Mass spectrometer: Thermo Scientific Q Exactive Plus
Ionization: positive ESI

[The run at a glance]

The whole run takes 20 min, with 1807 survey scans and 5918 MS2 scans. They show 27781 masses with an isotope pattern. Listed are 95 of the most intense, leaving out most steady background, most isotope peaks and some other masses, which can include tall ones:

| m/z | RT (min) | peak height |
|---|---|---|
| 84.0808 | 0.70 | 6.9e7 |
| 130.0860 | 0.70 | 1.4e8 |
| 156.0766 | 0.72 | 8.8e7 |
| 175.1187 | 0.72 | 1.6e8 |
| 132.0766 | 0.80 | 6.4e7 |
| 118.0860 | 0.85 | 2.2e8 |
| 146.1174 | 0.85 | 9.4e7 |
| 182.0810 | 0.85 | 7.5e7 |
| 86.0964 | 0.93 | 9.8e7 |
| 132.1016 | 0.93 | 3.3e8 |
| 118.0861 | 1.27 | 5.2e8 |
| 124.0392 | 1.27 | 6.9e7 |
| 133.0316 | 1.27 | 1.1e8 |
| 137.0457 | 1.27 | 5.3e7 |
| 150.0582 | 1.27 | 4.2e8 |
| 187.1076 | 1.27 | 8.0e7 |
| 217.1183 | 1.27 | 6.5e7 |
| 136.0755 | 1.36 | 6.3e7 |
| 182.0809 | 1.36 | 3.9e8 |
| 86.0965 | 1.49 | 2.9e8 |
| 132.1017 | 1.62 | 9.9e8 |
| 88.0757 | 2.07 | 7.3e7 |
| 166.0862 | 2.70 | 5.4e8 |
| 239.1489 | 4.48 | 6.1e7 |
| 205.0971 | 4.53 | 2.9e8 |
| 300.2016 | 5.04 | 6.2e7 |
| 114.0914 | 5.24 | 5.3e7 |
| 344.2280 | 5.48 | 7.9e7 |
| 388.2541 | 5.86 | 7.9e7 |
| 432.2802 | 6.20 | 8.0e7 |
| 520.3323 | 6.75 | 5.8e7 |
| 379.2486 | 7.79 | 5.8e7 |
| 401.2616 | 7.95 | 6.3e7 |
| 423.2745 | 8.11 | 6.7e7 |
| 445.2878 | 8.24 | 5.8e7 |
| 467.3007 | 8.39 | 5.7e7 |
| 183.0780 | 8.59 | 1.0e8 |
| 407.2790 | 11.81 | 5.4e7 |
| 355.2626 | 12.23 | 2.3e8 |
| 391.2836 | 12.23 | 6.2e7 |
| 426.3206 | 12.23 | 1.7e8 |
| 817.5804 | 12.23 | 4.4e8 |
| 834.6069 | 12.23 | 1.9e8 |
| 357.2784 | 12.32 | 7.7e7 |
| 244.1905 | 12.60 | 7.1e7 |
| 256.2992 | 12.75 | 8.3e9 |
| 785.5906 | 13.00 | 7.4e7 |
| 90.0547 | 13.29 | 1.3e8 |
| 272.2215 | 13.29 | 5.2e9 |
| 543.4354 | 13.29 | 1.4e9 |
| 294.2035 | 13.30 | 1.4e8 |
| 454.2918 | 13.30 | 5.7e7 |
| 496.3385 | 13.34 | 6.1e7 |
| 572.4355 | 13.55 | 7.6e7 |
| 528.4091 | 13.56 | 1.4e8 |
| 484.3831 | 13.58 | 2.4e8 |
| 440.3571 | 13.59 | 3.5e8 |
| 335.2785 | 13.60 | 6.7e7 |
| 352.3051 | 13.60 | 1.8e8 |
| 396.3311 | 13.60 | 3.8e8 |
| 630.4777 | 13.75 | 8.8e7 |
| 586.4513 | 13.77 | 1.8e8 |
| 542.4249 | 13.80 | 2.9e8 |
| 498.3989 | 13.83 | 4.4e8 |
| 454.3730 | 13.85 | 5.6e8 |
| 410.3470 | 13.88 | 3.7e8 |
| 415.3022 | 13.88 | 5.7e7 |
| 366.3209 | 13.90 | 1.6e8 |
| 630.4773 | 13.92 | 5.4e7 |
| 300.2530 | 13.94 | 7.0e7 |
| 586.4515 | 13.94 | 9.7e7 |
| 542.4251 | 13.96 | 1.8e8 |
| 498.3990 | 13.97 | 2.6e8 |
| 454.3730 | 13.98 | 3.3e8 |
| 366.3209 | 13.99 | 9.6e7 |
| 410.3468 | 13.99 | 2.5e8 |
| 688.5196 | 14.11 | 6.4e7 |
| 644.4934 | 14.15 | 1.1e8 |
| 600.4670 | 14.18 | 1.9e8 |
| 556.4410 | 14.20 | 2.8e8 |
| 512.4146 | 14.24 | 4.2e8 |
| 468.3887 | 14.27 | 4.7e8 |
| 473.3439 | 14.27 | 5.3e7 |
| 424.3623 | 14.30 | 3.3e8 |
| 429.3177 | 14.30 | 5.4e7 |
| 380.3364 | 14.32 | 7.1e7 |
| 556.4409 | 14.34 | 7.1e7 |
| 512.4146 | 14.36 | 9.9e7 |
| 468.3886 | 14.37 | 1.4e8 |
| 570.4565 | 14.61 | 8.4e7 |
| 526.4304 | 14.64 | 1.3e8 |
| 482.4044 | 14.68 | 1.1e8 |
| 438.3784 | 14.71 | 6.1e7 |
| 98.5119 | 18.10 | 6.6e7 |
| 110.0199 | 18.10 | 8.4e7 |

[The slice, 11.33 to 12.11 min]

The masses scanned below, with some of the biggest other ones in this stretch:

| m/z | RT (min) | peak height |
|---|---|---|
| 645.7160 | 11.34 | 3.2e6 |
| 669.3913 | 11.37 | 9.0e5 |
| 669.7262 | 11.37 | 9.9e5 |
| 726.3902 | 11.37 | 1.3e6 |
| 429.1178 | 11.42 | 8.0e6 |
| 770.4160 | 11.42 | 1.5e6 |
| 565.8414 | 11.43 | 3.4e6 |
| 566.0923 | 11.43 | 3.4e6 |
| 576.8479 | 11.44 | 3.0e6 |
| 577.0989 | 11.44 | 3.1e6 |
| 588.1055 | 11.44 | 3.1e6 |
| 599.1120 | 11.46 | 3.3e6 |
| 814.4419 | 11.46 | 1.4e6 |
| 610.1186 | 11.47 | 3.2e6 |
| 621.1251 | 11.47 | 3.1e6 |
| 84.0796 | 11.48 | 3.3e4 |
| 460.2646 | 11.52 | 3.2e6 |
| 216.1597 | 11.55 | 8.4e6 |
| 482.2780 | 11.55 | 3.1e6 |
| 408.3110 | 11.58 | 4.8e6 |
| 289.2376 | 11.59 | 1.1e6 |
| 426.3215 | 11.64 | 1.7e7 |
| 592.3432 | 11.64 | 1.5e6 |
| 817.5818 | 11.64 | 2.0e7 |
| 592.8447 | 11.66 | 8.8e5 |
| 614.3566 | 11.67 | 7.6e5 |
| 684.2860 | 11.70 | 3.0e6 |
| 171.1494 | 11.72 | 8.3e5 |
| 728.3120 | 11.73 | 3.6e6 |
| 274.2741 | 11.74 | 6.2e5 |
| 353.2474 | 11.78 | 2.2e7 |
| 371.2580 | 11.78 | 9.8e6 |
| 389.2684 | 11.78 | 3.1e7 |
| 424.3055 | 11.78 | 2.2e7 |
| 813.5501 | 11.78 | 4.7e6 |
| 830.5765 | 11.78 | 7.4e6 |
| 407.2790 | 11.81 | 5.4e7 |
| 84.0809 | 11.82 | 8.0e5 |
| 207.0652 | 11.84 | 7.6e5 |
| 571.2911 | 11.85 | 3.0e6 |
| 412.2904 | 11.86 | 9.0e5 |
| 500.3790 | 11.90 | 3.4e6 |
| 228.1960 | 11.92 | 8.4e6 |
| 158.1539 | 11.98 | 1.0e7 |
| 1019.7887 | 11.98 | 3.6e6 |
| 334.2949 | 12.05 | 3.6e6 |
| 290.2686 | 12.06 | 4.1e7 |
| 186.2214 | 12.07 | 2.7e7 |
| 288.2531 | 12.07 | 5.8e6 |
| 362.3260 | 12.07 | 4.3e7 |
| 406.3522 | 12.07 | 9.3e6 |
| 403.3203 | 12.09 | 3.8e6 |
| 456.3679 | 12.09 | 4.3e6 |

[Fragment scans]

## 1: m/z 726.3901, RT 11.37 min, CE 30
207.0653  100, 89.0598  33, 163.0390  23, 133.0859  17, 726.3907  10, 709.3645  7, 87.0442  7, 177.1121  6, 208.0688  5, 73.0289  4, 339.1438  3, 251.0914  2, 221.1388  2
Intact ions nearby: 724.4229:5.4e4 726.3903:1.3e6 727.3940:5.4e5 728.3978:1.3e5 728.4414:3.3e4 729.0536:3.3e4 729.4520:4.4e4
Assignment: Fragments with one fitting formula: 133.0859 C6H13O3+, 89.0598 C4H9O2+, 87.0442 C4H7O2+. Possible markers: 133.0859 (polyethylene glycol unit), 89.0598 (polyethylene glycol unit).

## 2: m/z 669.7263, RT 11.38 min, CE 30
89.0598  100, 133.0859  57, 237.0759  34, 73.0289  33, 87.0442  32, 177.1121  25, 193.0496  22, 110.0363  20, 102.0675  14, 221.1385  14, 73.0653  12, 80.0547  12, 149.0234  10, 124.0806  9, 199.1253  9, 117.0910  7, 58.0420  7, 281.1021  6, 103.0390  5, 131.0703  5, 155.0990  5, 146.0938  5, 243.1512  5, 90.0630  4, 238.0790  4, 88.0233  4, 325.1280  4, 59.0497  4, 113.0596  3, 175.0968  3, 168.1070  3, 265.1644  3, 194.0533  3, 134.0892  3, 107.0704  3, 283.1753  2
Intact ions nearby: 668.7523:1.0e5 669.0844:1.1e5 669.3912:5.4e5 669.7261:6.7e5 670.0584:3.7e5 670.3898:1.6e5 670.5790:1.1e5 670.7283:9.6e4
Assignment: Fragments with one fitting formula: 133.0859 C6H13O3+, 131.0703 C6H11O3+, 117.0910 C6H13O2+, 103.0390 C4H7O3+, 89.0598 C4H9O2+, 87.0442 C4H7O2+, 73.0653 C4H9O+, 73.0289 C3H5O2+. Possible markers: 133.0859 (polyethylene glycol unit), 89.0598 (polyethylene glycol unit). The spectrum may be mixed.

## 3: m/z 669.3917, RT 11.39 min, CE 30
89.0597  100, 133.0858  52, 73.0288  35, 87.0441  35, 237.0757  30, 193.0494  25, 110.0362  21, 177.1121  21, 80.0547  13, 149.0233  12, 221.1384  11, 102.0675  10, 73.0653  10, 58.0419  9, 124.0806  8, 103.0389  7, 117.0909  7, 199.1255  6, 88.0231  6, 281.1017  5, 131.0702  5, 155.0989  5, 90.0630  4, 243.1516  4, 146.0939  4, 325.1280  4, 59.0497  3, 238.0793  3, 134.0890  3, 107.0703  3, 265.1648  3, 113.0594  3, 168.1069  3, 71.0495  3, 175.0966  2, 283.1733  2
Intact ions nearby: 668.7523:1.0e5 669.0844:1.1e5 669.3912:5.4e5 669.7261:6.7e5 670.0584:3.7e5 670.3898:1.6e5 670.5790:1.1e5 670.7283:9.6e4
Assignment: Fragments with one fitting formula: 133.0858 C6H13O3+, 117.0909 C6H13O2+, 103.0389 C4H7O3+, 89.0597 C4H9O2+, 87.0441 C4H7O2+, 73.0653 C4H9O+, 73.0288 C3H5O2+. Possible markers: 133.0858 (polyethylene glycol unit), 89.0597 (polyethylene glycol unit). The spectrum may be mixed.

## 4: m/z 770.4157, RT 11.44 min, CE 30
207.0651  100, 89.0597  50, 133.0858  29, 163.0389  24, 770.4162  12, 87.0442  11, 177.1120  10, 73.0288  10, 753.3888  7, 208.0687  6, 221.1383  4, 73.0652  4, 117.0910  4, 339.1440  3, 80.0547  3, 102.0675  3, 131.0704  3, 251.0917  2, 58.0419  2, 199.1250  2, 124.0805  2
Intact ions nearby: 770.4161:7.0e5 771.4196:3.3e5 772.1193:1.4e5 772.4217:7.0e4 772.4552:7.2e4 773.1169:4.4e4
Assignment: Fragments with one fitting formula: 133.0858 C6H13O3+, 89.0597 C4H9O2+, 87.0442 C4H7O2+, 73.0288 C3H5O2+. Possible markers: 133.0858 (polyethylene glycol unit), 89.0597 (polyethylene glycol unit).

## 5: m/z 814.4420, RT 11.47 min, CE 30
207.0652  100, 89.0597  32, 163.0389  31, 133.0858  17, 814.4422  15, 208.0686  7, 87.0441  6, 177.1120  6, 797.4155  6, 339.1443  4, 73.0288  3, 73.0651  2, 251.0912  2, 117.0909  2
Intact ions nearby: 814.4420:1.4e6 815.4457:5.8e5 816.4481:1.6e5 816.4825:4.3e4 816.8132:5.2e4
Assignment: Fragments with one fitting formula: 133.0858 C6H13O3+, 89.0597 C4H9O2+, 87.0441 C4H7O2+. Possible markers: 133.0858 (polyethylene glycol unit), 89.0597 (polyethylene glycol unit).

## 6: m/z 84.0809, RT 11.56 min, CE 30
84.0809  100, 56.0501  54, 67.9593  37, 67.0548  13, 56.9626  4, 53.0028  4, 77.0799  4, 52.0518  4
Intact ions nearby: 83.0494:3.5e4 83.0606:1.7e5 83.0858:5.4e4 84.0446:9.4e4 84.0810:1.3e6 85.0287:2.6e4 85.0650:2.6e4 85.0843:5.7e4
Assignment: The ion is C5H10N+. Confidence 0.98.
Assigned peaks: 84.0809 precursor | 67.0548 C5H7+ (NH3 lost) | 56.0501 C3H6N+ (C2H4 lost)
Ranked candidates for C5H11NO [M+H-H2O]+: Prolinol, OCC1CCCN1, p=0.09 | piperidin-4-ol, OC1CCNCC1, p=0.03 | something else, p=0.88

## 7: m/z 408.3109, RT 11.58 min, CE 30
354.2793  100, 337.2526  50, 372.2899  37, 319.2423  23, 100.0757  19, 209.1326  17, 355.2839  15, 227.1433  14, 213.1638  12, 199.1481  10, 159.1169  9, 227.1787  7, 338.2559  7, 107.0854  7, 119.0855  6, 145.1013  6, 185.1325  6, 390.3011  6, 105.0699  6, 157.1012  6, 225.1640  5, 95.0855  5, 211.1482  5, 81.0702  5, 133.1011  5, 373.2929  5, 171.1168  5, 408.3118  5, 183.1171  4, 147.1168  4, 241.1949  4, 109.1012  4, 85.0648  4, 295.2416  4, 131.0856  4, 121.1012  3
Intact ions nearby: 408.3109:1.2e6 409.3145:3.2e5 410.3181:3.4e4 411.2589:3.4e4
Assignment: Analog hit: a known compound | CC(CCC(=O)OCCN)C1CCC2C3C(O)CC4CC(O)CCC4(C)C3CC(O)C12C | [M+H]+ | delta -44.0262 | -C2H4O. (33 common, 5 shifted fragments) Likely C24H41NO4, observed as [M+H]+. Treat the relationship as a lead only.
Assigned peaks: 408.3118 precursor | 390.3011 C24H40NO3+ (H2O lost) | 372.2899 C24H38NO2+ (2 H2O lost) | 354.2793 C24H36NO+ (3 H2O lost) | 337.2526 C24H33O+ | 319.2423 C24H31+ | 295.2416 C22H31+ | 213.1638 C16H21+ | 211.1482 C16H19+ | 209.1326 C16H17+ | 199.1481 C15H19+ | 185.1325 C14H17+ | 183.1171 C14H15+ | 171.1168 C13H15+ | 159.1169 C12H15+ | 157.1012 C12H13+ | 147.1168 C11H15+ | 133.1011 C10H13+ | 131.0856 C10H11+ | 121.1012 C9H13+ | 119.0855 C9H11+ | 109.1012 C8H13+ | 107.0854 C8H11+ | 105.0699 C8H9+ | 100.0757 C5H10NO+ | 95.0855 C7H11+

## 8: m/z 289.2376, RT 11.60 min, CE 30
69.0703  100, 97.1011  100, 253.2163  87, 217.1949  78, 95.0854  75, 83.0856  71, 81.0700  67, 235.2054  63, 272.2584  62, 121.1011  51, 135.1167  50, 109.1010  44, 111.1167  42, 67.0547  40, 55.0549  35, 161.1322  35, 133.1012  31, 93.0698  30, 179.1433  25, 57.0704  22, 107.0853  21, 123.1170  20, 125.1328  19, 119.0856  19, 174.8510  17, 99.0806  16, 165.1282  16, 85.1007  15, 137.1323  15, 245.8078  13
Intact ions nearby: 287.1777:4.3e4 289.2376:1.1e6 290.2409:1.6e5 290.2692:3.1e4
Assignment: Ion C16H33O4+, likely [M+H]+ of C16H32O4; structure open. Confidence 0.97. Class: Fatty Acyls.
Assigned peaks: 253.2163 C16H29O2+ (2 H2O lost) | 235.2054 C16H27O+ (3 H2O lost) | 217.1949 C16H25+ | 137.1323 C10H17+ | 135.1167 C10H15+ | 133.1012 C10H13+ | 125.1328 C9H17+ (C7H16O4 lost) | 123.1170 C9H15+ | 121.1011 C9H13+ | 119.0856 C9H11+ | 111.1167 C8H15+ (C8H18O4 lost) | 109.1010 C8H13+ | 107.0853 C8H11+ | 99.0806 C6H11O+ (C10H22O3 lost) | 97.1011 C7H13+ (C9H20O4 lost) | 95.0854 C7H11+ | 93.0698 C7H9+ | 85.1007 C6H13+ | 83.0856 C6H11+ | 81.0700 C6H9+ | 69.0703 C5H9+ | 67.0547 C5H7+ | 57.0704 C4H9+ | 55.0549 C4H7+
Ranked candidates for C16H32O4 [M+H]+: 10,16-dihydroxyhexadecanoic acid, O=C(O)CCCCCCCCC(O)CCCCCCO, p=0.13 | 9,16-dihydroxy-palmitic acid, O=C(O)CCCCCCCC(O)CCCCCCCO, p=0.05 | 11,16-dihydroxyhexadecanoic acid, O=C(O)CCCCCCCCCC(O)CCCCCO, p=0.03 | something else, p=0.79

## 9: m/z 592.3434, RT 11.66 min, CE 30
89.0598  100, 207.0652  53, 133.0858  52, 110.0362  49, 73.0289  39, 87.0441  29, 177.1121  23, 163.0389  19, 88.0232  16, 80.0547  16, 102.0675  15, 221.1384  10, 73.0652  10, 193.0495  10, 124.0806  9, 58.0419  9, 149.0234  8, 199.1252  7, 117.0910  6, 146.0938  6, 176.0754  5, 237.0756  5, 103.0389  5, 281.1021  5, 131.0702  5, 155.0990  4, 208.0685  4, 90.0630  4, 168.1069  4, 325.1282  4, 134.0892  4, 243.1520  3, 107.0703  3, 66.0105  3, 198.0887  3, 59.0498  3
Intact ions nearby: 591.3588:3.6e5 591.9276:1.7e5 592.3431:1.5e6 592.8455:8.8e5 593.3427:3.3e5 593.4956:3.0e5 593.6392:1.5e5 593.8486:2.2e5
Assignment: Fragments with one fitting formula: 133.0858 C6H13O3+, 117.0910 C6H13O2+, 89.0598 C4H9O2+, 87.0441 C4H7O2+, 73.0652 C4H9O+, 73.0289 C3H5O2+. Possible markers: 133.0858 (polyethylene glycol unit), 89.0598 (polyethylene glycol unit). The spectrum may be mixed.

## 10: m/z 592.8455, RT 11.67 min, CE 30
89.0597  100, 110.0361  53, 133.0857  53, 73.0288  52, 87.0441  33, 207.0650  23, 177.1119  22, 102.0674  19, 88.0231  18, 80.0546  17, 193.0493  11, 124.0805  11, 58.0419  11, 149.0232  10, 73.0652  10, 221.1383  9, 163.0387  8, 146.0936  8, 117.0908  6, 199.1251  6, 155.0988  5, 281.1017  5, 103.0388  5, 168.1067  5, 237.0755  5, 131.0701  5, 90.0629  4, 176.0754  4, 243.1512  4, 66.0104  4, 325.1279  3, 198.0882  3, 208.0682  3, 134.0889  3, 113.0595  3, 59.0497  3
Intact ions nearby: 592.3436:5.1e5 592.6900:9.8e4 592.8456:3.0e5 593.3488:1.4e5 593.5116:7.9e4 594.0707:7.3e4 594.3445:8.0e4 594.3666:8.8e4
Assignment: Fragments with one fitting formula: 133.0857 C6H13O3+, 117.0908 C6H13O2+, 89.0597 C4H9O2+, 87.0441 C4H7O2+, 73.0652 C4H9O+, 73.0288 C3H5O2+. Possible markers: 133.0857 (polyethylene glycol unit), 89.0597 (polyethylene glycol unit). The spectrum may be mixed.

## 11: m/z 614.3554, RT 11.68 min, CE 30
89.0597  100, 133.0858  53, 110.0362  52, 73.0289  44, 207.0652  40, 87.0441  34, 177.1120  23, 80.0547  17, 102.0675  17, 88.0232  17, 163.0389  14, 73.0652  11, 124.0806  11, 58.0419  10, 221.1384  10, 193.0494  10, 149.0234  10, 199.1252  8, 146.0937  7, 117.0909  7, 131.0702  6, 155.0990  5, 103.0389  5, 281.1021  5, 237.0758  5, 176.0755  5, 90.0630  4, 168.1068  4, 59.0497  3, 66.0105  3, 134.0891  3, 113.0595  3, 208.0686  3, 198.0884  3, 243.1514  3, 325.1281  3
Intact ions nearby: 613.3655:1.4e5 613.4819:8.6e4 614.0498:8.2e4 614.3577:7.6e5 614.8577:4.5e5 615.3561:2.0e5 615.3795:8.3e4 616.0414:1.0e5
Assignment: Ranked ion formulas (unconfirmed): C31H52NO11+, score 0.13. Fragments with one fitting formula: 133.0858 C6H13O3+, 131.0702 C6H11O3+, 117.0909 C6H13O2+, 103.0389 C4H7O3+, 89.0597 C4H9O2+, 87.0441 C4H7O2+, 73.0652 C4H9O+, 73.0289 C3H5O2+. Possible markers: 133.0858 (polyethylene glycol unit), 89.0597 (polyethylene glycol unit). The spectrum may be mixed.

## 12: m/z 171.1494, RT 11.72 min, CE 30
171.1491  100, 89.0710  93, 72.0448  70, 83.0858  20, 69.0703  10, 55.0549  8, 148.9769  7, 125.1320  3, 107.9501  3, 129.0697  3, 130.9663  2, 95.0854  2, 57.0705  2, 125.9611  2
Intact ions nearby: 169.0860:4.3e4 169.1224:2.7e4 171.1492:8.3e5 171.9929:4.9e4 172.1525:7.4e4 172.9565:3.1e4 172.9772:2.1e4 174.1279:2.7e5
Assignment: Ion C9H19N2O+, likely [M+H]+ of C9H18N2O; structure open. Confidence 0.89.
Assigned peaks: 171.1491 precursor | 89.0710 C3H9N2O+ (C6H10 lost) | 83.0858 C6H11+ (C3H8N2O lost) | 72.0448 C3H6NO+ (C6H13N lost) | 69.0703 C5H9+ (C4H10N2O lost) | 55.0549 C4H7+ (C5H12N2O lost)
Ranked candidates for C9H18N2O [M+H]+: 3-Cyclohexyl-1,1-dimethylurea, CN(C)C(=O)NC1CCCCC1, p=0.28 | something else, p=0.72

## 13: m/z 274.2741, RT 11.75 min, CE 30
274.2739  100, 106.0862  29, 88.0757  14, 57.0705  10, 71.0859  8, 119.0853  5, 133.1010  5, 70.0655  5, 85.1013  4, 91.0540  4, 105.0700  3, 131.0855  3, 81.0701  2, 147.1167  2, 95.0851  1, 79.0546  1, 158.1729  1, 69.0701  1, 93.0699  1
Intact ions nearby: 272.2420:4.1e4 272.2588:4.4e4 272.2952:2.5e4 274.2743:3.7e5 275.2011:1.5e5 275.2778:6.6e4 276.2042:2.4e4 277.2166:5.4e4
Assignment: The ion is C16H36NO2+. Confidence 1.00. Class: Fatty Acyls.
Assigned peaks: 274.2739 precursor | 95.0851 C7H11+ | 85.1013 C6H13+ (C10H23NO2 lost) | 81.0701 C6H9+ | 79.0546 C6H7+ | 71.0859 C5H11+ | 57.0705 C4H9+

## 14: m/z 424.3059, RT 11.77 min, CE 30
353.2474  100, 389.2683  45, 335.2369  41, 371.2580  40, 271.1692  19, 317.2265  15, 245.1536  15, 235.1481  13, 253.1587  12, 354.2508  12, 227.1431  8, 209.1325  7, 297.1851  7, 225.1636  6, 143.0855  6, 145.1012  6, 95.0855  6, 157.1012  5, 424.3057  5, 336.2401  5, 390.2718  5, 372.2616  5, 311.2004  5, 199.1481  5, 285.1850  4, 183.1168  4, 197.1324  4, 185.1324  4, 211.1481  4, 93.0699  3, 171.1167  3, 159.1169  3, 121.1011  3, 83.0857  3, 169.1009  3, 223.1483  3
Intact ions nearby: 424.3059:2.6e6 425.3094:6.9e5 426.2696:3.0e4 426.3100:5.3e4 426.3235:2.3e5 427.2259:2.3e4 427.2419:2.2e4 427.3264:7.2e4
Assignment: [M+NH4]+ of C24H38O5; best candidate, uncertain: 7-Ketodeoxycholic acid, CC(CCC(=O)O)C1CCC2C3C(=O)CC4CC(O)CCC4(C)C3CC(O)C12C. Confidence 0.67. Class: Steroids and steroid derivatives.
Assigned peaks: 424.3057 precursor | 389.2683 C24H37O4+ (H2O + NH3 lost) | 371.2580 C24H35O3+ (2 H2O + NH3 lost) | 353.2474 C24H33O2+ | 335.2369 C24H31O+ | 311.2004 C21H27O2+ | 227.1431 C16H19O+ | 225.1636 C17H21+ | 209.1325 C16H17+ | 199.1481 C15H19+ | 197.1324 C15H17+ | 185.1324 C14H17+ | 183.1168 C14H15+ | 157.1012 C12H13+ | 145.1012 C11H13+ | 143.0855 C11H11+ | 95.0855 C7H11+
Ranked candidates for C24H38O5 [M+NH4]+: 7-Ketodeoxycholic acid, CC(CCC(=O)O)C1CCC2C3C(=O)CC4CC(O)CCC4(C)C3CC(O)C12C, p=0.67 | something else, p=0.33

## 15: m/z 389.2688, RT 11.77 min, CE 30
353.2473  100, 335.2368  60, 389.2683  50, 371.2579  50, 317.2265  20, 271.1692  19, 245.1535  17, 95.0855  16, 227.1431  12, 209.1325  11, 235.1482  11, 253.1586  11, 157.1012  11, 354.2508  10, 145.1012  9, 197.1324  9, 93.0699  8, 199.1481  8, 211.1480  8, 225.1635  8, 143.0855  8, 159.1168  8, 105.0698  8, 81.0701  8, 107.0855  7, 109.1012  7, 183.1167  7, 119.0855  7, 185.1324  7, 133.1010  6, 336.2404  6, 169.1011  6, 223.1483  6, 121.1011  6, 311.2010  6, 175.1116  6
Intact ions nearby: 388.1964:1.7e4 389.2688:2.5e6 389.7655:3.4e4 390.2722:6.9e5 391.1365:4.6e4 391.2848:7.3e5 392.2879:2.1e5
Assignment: Comes out with scan 14, and together they fit one molecule, C24H38O5, as [M+NH4]+ there and [M+H-H2O]+ here. That would make the ion C24H37O4+.
Assigned peaks: 389.2683 precursor | 371.2579 C24H35O3+ (H2O lost) | 353.2473 C24H33O2+ (2 H2O lost) | 335.2368 C24H31O+ (3 H2O lost) | 317.2265 C24H29+ | 311.2010 C21H27O2+ | 271.1692 C18H23O2+ (C6H14O2 lost) | 245.1535 C16H21O2+ (C8H16O2 lost) | 227.1431 C16H19O+ (C8H18O3 lost) | 225.1635 C17H21+ (C7H16O4 lost) | 211.1480 C16H19+ (C8H18O4 lost) | 209.1325 C16H17+ | 199.1481 C15H19+ (C9H18O4 lost) | 197.1324 C15H17+ (C9H20O4 lost) | 185.1324 C14H17+ | 183.1167 C14H15+ | 175.1116 C12H15O+ | 169.1011 C13H13+ | 159.1168 C12H15+ | 157.1012 C12H13+ | 145.1012 C11H13+ | 143.0855 C11H11+ | 133.1010 C10H13+ | 121.1011 C9H13+ | 119.0855 C9H11+ | 109.1012 C8H13+ | 107.0855 C8H11+ | 105.0698 C8H9+ | 95.0855 C7H11+ | 93.0699 C7H9+ | 81.0701 C6H9+

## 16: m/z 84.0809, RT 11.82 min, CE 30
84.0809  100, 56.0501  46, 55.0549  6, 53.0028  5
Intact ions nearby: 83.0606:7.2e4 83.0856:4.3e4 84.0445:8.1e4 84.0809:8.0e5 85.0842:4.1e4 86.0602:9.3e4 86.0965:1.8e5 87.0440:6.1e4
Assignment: The ion is C5H10N+. May be an in-source fragment. Confidence 1.00.
Assigned peaks: 84.0809 precursor | 56.0501 C3H6N+ (C2H4 lost) | 55.0549 C4H7+ (CH3N lost)

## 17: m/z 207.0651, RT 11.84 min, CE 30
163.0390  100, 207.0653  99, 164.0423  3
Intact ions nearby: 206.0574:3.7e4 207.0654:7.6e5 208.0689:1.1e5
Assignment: The ion is C11H11O4+. Confidence 1.00.
Assigned peaks: 207.0653 precursor | 163.0390 C9H7O3+ (C2H4O lost)

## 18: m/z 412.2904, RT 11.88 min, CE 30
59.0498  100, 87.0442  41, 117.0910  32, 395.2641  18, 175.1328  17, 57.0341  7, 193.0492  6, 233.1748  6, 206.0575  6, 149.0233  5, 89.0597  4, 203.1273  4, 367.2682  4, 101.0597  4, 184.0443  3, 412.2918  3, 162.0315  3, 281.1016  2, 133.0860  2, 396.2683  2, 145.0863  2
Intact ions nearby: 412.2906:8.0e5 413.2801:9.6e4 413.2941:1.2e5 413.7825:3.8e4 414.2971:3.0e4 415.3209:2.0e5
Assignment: Ion formula probably C19H42NO8+. Confidence 0.66.
Assigned peaks: 412.2918 precursor | 395.2641 C19H39O8+ (NH3 lost) | 367.2682 C18H39O7+ (CH3NO lost) | 233.1748 C12H25O4+ (C7H17NO4 lost) | 203.1273 C10H19O4+ | 175.1328 C9H19O3+ | 149.0233 C8H5O3+ | 117.0910 C6H13O2+ | 89.0597 C4H9O2+ | 87.0442 C4H7O2+ | 59.0498 C3H7O+ | 57.0341 C3H5O+
Ranked candidates for C19H38O8 [M+NH4]+: CC(COC(C)COC(C)COC(C)COC(C)COC(C)CO)OC=O (in silico), p=0.10 | CC(O)COC(C)COC(C)COC(C)COC(C)COC(C)COC=O (in silico), p=0.06 | something else, p=0.84

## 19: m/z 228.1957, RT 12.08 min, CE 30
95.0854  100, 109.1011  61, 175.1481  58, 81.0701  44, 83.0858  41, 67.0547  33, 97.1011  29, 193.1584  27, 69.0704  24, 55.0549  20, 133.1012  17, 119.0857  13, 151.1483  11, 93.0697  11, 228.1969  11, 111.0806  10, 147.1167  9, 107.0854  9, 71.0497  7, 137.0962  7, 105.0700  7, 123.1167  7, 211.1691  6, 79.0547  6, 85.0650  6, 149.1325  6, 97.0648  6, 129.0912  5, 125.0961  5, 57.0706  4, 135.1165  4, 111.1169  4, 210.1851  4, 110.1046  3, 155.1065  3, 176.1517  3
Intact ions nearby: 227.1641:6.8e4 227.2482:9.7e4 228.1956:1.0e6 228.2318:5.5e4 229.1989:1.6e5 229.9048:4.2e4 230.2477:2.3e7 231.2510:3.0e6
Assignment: The ion is C13H26NO2+. Confidence 1.00. Class: Fatty Acyls.
Assigned peaks: 228.1969 precursor | 211.1691 C13H23O2+ (NH3 lost) | 193.1584 C13H21O+ (H2O + NH3 lost) | 175.1481 C13H19+ (2 H2O + NH3 lost) | 151.1483 C11H19+ (C2H7NO2 lost) | 149.1325 C11H17+ | 147.1167 C11H15+ | 135.1165 C10H15+ | 133.1012 C10H13+ | 129.0912 C7H13O2+ (C6H13N lost) | 125.0961 C8H13O+ (C5H13NO lost) | 123.1167 C9H15+ (C4H11NO2 lost) | 119.0857 C9H11+ | 111.1169 C8H15+ (C5H11NO2 lost) | 111.0806 C7H11O+ (C6H15NO lost) | 109.1011 C8H13+ (C5H13NO2 lost) | 107.0854 C8H11+ | 105.0700 C8H9+ | 97.1011 C7H13+ (C6H13NO2 lost) | 97.0648 C6H9O+ (C7H17NO lost) | 95.0854 C7H11+ (C6H15NO2 lost) | 93.0697 C7H9+ | 85.0650 C5H9O+ (C8H17NO lost) | 83.0858 C6H11+ (C7H15NO2 lost) | 81.0701 C6H9+ (C7H17NO2 lost) | 79.0547 C6H7+ | 71.0497 C4H7O+ (C9H19NO lost) | 69.0704 C5H9+ (C8H17NO2 lost) | 67.0547 C5H7+ (C8H19NO2 lost) | 57.0706 C4H9+ (C9H17NO2 lost) | 55.0549 C4H7+ (C9H19NO2 lost)

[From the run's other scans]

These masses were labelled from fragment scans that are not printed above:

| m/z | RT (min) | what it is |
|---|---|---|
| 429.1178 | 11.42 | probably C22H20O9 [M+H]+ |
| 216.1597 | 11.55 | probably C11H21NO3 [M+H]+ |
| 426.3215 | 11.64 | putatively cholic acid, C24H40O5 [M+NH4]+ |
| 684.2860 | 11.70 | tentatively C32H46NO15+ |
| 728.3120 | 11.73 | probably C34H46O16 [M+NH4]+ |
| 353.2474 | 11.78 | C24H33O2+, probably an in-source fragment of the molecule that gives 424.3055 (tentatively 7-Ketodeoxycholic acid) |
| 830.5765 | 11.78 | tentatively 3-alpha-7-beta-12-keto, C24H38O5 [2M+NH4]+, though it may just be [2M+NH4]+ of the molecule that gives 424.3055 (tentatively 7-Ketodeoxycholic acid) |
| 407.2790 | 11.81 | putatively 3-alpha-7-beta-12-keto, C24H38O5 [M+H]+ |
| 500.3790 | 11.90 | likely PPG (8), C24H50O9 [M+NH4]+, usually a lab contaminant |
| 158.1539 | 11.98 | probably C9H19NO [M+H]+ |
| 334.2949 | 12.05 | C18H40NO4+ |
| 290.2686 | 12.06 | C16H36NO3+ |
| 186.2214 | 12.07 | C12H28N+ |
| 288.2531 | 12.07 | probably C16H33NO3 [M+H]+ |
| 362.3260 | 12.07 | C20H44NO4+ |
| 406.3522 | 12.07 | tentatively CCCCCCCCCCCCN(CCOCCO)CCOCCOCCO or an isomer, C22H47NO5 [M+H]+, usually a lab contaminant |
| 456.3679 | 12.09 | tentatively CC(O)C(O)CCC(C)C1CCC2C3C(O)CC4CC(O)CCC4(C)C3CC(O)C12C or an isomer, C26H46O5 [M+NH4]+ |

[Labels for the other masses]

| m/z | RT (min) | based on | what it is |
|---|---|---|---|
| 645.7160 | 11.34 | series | likely a PEG-type polymer or detergent, in a series 44.026 Da apart in neutral mass |
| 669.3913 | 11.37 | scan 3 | unknown |
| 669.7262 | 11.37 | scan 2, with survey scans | probably an isotope peak of 669.3913 |
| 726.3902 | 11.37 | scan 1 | unknown |
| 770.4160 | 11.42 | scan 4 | unknown |
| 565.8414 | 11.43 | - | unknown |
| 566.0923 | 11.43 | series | likely a PEG-type polymer or detergent, in a series 44.026 Da apart in neutral mass |
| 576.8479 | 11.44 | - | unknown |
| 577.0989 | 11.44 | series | likely a PEG-type polymer or detergent, in a series 44.026 Da apart in neutral mass |
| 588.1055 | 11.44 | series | likely a PEG-type polymer or detergent, in a series 44.026 Da apart in neutral mass |
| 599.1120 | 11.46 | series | likely a PEG-type polymer or detergent, in a series 44.026 Da apart in neutral mass |
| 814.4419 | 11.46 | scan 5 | unknown |
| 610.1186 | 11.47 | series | likely a PEG-type polymer or detergent, in a series 44.026 Da apart in neutral mass |
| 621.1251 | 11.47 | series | likely a PEG-type polymer or detergent, in a series 44.026 Da apart in neutral mass |
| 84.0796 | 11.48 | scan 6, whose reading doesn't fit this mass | unknown |
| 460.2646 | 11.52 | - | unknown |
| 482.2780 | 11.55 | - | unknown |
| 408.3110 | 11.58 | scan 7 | probably C24H41NO4 [M+H]+ |
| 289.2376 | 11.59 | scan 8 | probably C16H32O4 [M+H]+ |
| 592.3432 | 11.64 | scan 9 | unknown |
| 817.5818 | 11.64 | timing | probably [2M+H]+ of the molecule that gives 426.3215 (putatively cholic acid) |
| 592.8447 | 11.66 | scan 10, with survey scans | probably an isotope peak of 592.3432 |
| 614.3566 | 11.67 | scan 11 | unknown |
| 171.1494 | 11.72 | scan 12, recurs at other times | probably C9H18N2O [M+H]+ (perhaps background, or a peak's tail) |
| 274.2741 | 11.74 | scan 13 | C16H36NO2+ |
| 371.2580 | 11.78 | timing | probably [M+H-2H2O]+ of the molecule that gives 424.3055 (tentatively 7-Ketodeoxycholic acid) |
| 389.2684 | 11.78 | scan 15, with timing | probably [M+H-H2O]+ of the molecule that gives 424.3055 (tentatively 7-Ketodeoxycholic acid) |
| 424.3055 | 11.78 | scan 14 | tentatively 7-Ketodeoxycholic acid, C24H38O5 [M+NH4]+ |
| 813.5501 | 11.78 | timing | probably [2M+H]+ of the molecule that gives 424.3055 (tentatively 7-Ketodeoxycholic acid) |
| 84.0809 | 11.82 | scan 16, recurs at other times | C5H10N+ (perhaps background, or a peak's tail) |
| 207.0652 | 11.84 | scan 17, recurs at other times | C11H11O4+ (perhaps background, or a peak's tail) |
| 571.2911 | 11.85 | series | likely a PEG-type polymer or detergent, in a series 44.026 Da apart in neutral mass |
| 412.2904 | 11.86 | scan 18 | tentatively C19H42NO8+ |
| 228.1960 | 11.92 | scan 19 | C13H26NO2+ |
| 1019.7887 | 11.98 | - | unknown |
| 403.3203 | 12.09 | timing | probably [M+H-2H2O]+ of the molecule that gives 456.3679 (C26H46O5) |

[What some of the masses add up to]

- At 11.64 min, 2 masses probably come from one molecule, putatively cholic acid (C24H40O5): 426.3215 [M+NH4]+ and 817.5818 [2M+H]+.
- At 11.78 min, 5 masses probably come from one molecule, tentatively 7-Ketodeoxycholic acid (C24H38O5): 424.3055 [M+NH4]+, 389.2684 [M+H-H2O]+, 371.2580 [M+H-2H2O]+, 813.5501 [2M+H]+ and 353.2474 fragment.
- At 12.09 min, 2 masses probably come from one molecule, tentatively CC(O)C(O)CCC(C)C1CCC2C3C(O)CC4CC(O)CCC4(C)C3CC(O)C12C or an isomer (C26H46O5): 456.3679 [M+NH4]+ and 403.3203 [M+H-2H2O]+.